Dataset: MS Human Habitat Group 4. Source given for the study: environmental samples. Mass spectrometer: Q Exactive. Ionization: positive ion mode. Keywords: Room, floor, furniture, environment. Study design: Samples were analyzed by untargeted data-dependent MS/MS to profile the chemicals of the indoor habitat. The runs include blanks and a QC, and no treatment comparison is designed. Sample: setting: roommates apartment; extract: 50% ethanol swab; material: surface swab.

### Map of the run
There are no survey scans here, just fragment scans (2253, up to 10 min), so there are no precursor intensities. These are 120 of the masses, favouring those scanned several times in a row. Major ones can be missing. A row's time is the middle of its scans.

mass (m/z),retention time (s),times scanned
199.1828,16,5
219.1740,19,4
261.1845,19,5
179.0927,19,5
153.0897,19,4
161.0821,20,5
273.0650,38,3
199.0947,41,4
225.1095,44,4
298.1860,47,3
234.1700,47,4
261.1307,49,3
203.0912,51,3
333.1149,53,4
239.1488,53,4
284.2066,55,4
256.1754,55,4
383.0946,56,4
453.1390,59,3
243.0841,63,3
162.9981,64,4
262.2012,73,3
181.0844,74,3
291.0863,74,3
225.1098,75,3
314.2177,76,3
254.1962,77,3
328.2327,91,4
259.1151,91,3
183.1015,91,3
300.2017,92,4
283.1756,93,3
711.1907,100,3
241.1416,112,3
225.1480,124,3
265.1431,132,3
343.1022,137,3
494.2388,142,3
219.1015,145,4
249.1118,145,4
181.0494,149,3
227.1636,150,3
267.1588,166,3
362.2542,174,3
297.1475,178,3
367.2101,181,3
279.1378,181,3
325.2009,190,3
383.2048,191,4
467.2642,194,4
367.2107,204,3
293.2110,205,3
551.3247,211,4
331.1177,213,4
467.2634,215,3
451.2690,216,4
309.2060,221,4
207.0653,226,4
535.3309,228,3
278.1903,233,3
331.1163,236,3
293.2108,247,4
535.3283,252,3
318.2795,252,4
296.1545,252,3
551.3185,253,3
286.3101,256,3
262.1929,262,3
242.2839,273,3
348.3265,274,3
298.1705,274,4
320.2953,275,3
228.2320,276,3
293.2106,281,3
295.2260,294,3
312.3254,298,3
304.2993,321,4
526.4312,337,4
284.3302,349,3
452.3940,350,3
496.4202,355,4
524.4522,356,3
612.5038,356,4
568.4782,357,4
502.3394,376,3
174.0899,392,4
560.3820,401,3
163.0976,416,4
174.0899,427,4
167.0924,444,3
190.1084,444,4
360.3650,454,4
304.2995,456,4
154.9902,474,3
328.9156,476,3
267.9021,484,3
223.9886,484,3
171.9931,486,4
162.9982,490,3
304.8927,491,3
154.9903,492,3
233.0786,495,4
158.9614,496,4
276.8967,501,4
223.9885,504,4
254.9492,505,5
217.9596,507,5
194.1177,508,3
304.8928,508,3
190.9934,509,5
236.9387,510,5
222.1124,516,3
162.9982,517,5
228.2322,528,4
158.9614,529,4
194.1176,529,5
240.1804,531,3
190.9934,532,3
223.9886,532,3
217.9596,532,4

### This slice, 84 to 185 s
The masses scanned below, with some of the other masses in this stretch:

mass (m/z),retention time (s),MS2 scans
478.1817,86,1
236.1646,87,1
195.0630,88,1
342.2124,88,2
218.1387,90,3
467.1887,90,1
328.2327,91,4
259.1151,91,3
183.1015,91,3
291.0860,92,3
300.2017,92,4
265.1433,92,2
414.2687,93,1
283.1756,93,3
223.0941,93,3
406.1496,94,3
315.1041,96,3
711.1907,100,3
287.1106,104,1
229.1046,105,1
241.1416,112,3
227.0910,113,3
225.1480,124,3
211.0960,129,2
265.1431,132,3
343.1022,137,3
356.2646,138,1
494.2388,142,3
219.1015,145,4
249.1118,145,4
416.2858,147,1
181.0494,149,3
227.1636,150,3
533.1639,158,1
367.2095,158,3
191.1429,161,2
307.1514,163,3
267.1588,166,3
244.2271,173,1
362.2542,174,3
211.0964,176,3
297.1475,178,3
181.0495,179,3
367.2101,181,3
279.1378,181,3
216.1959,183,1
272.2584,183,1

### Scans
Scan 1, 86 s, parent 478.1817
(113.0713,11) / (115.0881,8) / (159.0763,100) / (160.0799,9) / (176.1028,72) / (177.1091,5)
Fragments with one fitting formula: 159.0763 C6H11N2O3+, 113.0713 C5H9N2O+.

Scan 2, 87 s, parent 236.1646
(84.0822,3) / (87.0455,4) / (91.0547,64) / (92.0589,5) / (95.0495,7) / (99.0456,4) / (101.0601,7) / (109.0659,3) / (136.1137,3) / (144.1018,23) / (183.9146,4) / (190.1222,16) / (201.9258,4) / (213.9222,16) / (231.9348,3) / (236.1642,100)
C14H22NO2+; most likely C14H21NO2 as [M+H]+. No structure assigned.
Peak formulas, by exact mass:
91.0547: C7H7+ (loss of C7H15NO2)
95.0495: C6H7O+ (loss of C8H15NO)
101.0601: C5H9O2+ (loss of C9H13N)
144.1018: C7H14NO2+ (loss of C7H8)
190.1222: C12H16NO+ (loss of C2H6O)
236.1642: C14H22NO2+ (precursor)

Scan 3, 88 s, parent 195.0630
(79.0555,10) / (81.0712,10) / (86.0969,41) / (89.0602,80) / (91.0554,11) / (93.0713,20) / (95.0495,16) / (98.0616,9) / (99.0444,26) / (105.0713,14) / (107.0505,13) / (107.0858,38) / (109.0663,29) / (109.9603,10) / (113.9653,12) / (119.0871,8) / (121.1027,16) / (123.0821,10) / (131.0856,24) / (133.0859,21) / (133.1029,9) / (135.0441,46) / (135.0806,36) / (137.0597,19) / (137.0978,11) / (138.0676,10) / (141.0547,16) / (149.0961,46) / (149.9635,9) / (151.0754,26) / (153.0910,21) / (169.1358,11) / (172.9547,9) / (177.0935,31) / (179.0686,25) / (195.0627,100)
Fragments with one fitting formula: 141.0547 C7H9O3+, 99.0444 C5H7O2+, 95.0495 C6H7O+, 89.0602 C4H9O2+.

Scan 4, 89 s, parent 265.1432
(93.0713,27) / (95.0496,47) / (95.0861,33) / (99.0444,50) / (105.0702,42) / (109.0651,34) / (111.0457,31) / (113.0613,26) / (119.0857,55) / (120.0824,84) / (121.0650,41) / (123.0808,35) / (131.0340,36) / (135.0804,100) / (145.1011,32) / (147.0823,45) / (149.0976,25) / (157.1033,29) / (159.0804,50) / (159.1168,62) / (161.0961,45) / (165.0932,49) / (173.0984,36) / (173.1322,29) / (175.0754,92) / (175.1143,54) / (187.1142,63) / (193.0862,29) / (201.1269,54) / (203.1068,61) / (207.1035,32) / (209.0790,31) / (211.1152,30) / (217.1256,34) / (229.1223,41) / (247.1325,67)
Losses from the precursor: H2O to 247.1325, 2 H2O to 229.1223, CH2O2 + H2O to 201.1269, C6H10O4 to 119.0857. Fragments with one fitting formula: 173.1322 C13H17+, 159.1168 C12H15+, 145.1011 C11H13+, 135.0804 C9H11O+, 123.0808 C8H11O+, 121.0650 C8H9O+, 119.0857 C9H11+, 109.0651 C7H9O+, 105.0702 C8H9+, 99.0444 C5H7O2+, 95.0861 C7H11+, 95.0496 C6H7O+.

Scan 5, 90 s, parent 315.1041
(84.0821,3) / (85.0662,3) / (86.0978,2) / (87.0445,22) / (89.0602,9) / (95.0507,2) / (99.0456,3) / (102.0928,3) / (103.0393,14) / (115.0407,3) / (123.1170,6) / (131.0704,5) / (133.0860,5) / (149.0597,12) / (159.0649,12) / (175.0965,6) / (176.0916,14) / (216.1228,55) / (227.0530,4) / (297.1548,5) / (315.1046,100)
Ion formula probably C12H20NaO8+. The call may need more than this one scan.
Peak formulas, by exact mass:
87.0445: C4H7O2+
89.0602: C4H9O2+
103.0393: C4H7O3+
123.1170: C9H15+ (loss of C3H5NaO8)
131.0704: C6H11O3+ (loss of C6H9NaO5)
149.0597: C9H9O2+
159.0649: C7H11O4+ (loss of C5H9NaO4)
175.0965: C8H15O4+ (loss of C4H5NaO4)
227.0530: C8H12NaO6+ (loss of C4H8O2)
315.1046: C12H20NaO8+ (precursor)

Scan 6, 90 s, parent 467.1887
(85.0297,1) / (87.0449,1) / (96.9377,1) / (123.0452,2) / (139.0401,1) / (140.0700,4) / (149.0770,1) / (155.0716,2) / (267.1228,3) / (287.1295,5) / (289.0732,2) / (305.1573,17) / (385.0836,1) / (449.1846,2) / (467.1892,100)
C21H32NaO10+; most likely C21H32O10 as [M+Na]+. No structure assigned. This ion alone may not settle the call.
Peak formulas, by exact mass:
87.0449: C4H7O2+
267.1228: C14H19O5+
305.1573: C12H26NaO7+ (loss of C9H6O3)
467.1892: C21H32NaO10+ (precursor)

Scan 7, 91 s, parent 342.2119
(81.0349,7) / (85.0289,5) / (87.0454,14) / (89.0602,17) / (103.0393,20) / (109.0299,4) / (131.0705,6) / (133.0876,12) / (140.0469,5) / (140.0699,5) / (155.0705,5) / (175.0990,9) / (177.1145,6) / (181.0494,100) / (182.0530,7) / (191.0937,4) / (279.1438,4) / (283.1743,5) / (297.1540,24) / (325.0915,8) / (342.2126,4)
Ion formula probably C14H32NO8+.
Peak formulas, by exact mass:
85.0289: C4H5O2+
89.0602: C4H9O2+
103.0393: C4H7O3+
131.0705: C6H11O3+
155.0705: C8H11O3+
181.0494: C9H9O4+
279.1438: C12H23O7+
283.1743: C12H27O7+ (loss of C2H5NO)
297.1540: C12H25O8+ (loss of C2H7N)
342.2126: C14H32NO8+ (precursor)

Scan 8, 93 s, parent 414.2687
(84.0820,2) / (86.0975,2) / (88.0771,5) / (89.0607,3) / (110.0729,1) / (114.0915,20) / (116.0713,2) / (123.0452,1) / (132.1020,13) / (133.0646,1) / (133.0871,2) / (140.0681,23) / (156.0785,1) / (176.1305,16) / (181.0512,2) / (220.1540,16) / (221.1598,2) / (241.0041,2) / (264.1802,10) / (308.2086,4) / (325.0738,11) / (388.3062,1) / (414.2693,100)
Fragments with one fitting formula: 132.1020 C6H14NO2+, 116.0713 C5H10NO2+, 114.0915 C6H12NO+.

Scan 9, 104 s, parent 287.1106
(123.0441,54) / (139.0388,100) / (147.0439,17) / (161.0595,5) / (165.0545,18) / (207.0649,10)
Fragments with one fitting formula: 139.0388 C7H7O3+, 123.0441 C7H7O2+.

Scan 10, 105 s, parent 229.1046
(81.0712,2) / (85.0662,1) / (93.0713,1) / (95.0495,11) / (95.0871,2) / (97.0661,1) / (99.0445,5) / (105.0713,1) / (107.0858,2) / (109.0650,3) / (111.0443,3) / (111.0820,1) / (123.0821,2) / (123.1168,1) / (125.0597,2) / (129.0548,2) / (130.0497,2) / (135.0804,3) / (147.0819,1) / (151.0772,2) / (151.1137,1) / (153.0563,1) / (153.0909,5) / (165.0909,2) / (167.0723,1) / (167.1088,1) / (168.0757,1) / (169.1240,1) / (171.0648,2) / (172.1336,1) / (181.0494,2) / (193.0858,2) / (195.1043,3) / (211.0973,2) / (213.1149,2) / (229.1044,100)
Ion formula probably C9H18NaO5+. The call may need more than this one scan.

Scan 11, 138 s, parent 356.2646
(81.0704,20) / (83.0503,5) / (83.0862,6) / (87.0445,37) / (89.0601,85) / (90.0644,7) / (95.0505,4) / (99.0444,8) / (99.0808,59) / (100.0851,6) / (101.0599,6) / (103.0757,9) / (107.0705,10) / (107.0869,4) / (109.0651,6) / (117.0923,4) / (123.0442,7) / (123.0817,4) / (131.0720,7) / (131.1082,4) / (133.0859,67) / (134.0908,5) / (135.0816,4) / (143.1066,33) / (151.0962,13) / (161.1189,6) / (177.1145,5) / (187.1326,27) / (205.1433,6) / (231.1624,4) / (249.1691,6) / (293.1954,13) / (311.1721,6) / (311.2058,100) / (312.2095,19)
C16H38NO7+; most likely C16H34O7 as [M+NH4]+. No structure assigned.
Peak formulas, by exact mass:
81.0704: C6H9+
83.0862: C6H11+
87.0445: C4H7O2+
89.0601: C4H9O2+
99.0444: C5H7O2+
99.0808: C6H11O+
101.0599: C5H9O2+
103.0757: C5H11O2+
107.0705: C4H11O3+
109.0651: C7H9O+
123.0442: C7H7O2+
143.1066: C8H15O2+
151.0962: C6H15O4+
187.1326: C10H19O3+
293.1954: C14H29O6+
311.2058: C14H31O7+ (loss of C2H7N)

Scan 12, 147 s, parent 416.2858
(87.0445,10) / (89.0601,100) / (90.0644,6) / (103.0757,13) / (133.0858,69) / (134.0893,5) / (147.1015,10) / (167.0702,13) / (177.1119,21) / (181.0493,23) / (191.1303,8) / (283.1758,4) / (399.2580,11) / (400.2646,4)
C18H42NO9+; most likely C18H38O9 as [M+NH4]+. No structure assigned.
Peak formulas, by exact mass:
87.0445: C4H7O2+
89.0601: C4H9O2+
103.0757: C5H11O2+
147.1015: C7H15O3+
167.0702: C9H11O3+
177.1119: C8H17O4+
181.0493: C9H9O4+
283.1758: C12H27O7+ (loss of C6H15NO2)
399.2580: C18H39O9+ (loss of NH3)

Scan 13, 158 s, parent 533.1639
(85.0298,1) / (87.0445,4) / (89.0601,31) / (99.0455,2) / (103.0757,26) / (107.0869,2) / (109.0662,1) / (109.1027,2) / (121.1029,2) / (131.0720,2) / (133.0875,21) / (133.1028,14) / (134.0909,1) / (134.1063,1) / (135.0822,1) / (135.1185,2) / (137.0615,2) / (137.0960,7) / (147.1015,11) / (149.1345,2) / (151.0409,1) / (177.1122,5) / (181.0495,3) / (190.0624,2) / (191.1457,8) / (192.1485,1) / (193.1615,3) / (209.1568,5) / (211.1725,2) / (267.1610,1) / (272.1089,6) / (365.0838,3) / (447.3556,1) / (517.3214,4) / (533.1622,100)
C24H30NaO12+; most likely C24H30O12 as [M+Na]+. No structure assigned. A better scan would help confirm this.
Peak formulas, by exact mass:
87.0445: C4H7O2+
89.0601: C4H9O2+
103.0757: C5H11O2+
137.0960: C9H13O+
147.1015: C7H15O3+
177.1122: C8H17O4+
181.0495: C9H9O4+
365.0838: C15H18NaO9+ (loss of C9H12O3)
533.1622: C24H30NaO12+ (precursor)

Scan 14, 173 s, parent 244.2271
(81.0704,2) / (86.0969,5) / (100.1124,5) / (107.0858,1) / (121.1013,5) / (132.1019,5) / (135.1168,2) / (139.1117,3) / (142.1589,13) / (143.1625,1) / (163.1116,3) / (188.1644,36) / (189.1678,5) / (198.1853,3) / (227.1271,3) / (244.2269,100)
C14H30NO2+; most likely C14H29NO2 as [M+H]+. No structure assigned.
Peak formulas, by exact mass:
81.0704: C6H9+
86.0969: C5H12N+ (loss of C9H18O2)
100.1124: C6H14N+ (loss of C8H16O2)
107.0858: C8H11+
121.1013: C9H13+
132.1019: C6H14NO2+ (loss of C8H16)
142.1589: C9H20N+ (loss of C5H10O2)
188.1644: C10H22NO2+ (loss of C4H8)
198.1853: C12H24NO+ (loss of C2H6O)
244.2269: C14H30NO2+ (precursor)
Structure candidates for C14H29NO2 [M+H]+, most likely first:
tributyl(carboxymethyl)azanium, CCCC[N+](CCCC)(CCCC)CC(=O)[O-], p=0.13
something else, p=0.87

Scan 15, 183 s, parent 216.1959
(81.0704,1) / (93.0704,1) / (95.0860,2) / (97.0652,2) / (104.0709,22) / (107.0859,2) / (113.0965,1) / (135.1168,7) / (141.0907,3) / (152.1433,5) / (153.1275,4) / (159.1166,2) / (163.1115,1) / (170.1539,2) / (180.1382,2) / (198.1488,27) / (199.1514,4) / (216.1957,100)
Composition C12H26NO2+; not identified further.
Peak formulas, by exact mass:
81.0704: C6H9+
93.0704: C7H9+
95.0860: C7H11+
97.0652: C6H9O+
104.0709: C4H10NO2+ (loss of C8H16)
107.0859: C8H11+
113.0965: C7H13O+ (loss of C5H13NO)
135.1168: C10H15+
152.1433: C10H18N+
153.1275: C10H17O+
170.1539: C10H20NO+ (loss of C2H6O)
216.1957: C12H26NO2+ (precursor)

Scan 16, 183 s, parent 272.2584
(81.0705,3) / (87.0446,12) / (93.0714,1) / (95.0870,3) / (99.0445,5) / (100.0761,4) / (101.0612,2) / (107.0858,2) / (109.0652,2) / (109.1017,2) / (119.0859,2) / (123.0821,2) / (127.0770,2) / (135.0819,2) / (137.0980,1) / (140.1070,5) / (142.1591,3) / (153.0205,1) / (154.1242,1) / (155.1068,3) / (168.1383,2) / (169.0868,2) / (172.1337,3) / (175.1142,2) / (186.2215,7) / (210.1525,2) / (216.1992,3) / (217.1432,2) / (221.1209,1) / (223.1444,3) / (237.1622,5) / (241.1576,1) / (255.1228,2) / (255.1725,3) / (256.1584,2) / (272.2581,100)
Composition C16H34NO2+; not identified further.

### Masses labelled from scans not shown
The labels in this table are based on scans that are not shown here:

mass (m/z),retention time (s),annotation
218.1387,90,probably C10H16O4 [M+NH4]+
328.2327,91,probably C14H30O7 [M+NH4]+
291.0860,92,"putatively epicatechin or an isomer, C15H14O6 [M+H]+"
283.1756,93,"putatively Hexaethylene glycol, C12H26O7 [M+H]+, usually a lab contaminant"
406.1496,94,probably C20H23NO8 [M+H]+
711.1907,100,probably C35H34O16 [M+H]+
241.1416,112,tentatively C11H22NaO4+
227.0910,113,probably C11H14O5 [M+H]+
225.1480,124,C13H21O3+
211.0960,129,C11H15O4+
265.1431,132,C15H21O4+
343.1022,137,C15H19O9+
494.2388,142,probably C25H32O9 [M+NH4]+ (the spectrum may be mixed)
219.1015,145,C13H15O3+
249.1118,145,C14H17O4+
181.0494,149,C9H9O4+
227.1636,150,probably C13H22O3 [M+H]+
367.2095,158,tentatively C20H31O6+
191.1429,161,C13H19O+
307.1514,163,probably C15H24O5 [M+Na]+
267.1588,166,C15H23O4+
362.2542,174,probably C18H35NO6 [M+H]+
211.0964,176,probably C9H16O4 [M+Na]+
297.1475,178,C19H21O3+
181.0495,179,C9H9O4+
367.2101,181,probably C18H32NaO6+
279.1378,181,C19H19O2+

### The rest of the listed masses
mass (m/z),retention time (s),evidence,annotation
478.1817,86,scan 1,unlabelled
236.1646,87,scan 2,probably C14H21NO2 [M+H]+
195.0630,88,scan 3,unlabelled
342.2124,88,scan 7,tentatively C14H32NO8+
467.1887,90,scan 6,probably C21H32O10 [M+Na]+
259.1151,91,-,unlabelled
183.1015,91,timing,probably [M+H-H2O]+ of the molecule that gives 218.1387 (C10H16O4)
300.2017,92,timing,"probably [M+NH4]+ of the molecule that gives 283.1756 (putatively Hexaethylene glycol), usually a lab contaminant"
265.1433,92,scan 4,unlabelled
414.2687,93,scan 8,unlabelled
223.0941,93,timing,probably [M+Na]+ of the molecule that gives 218.1387 (C10H16O4)
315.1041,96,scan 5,tentatively C12H20NaO8+
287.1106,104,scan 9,unlabelled
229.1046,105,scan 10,tentatively C9H18NaO5+
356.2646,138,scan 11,probably C16H34O7 [M+NH4]+
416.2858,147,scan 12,"probably C18H38O9 [M+NH4]+, in a PEG-type series, so probably a contaminant"
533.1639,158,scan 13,probably C24H30O12 [M+Na]+
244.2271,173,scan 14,probably C14H29NO2 [M+H]+
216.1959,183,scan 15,C12H26NO2+
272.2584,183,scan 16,probably C16H34NO2+

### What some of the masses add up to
- At 90 s, 3 masses probably come from one molecule, C10H16O4: 218.1387 [M+NH4]+, 223.0941 [M+Na]+ and 183.1015 [M+H-H2O]+.
- At 93 s, 2 masses probably come from one molecule, putatively Hexaethylene glycol (C12H26O7), usually a lab contaminant: 283.1756 [M+H]+ and 300.2017 [M+NH4]+.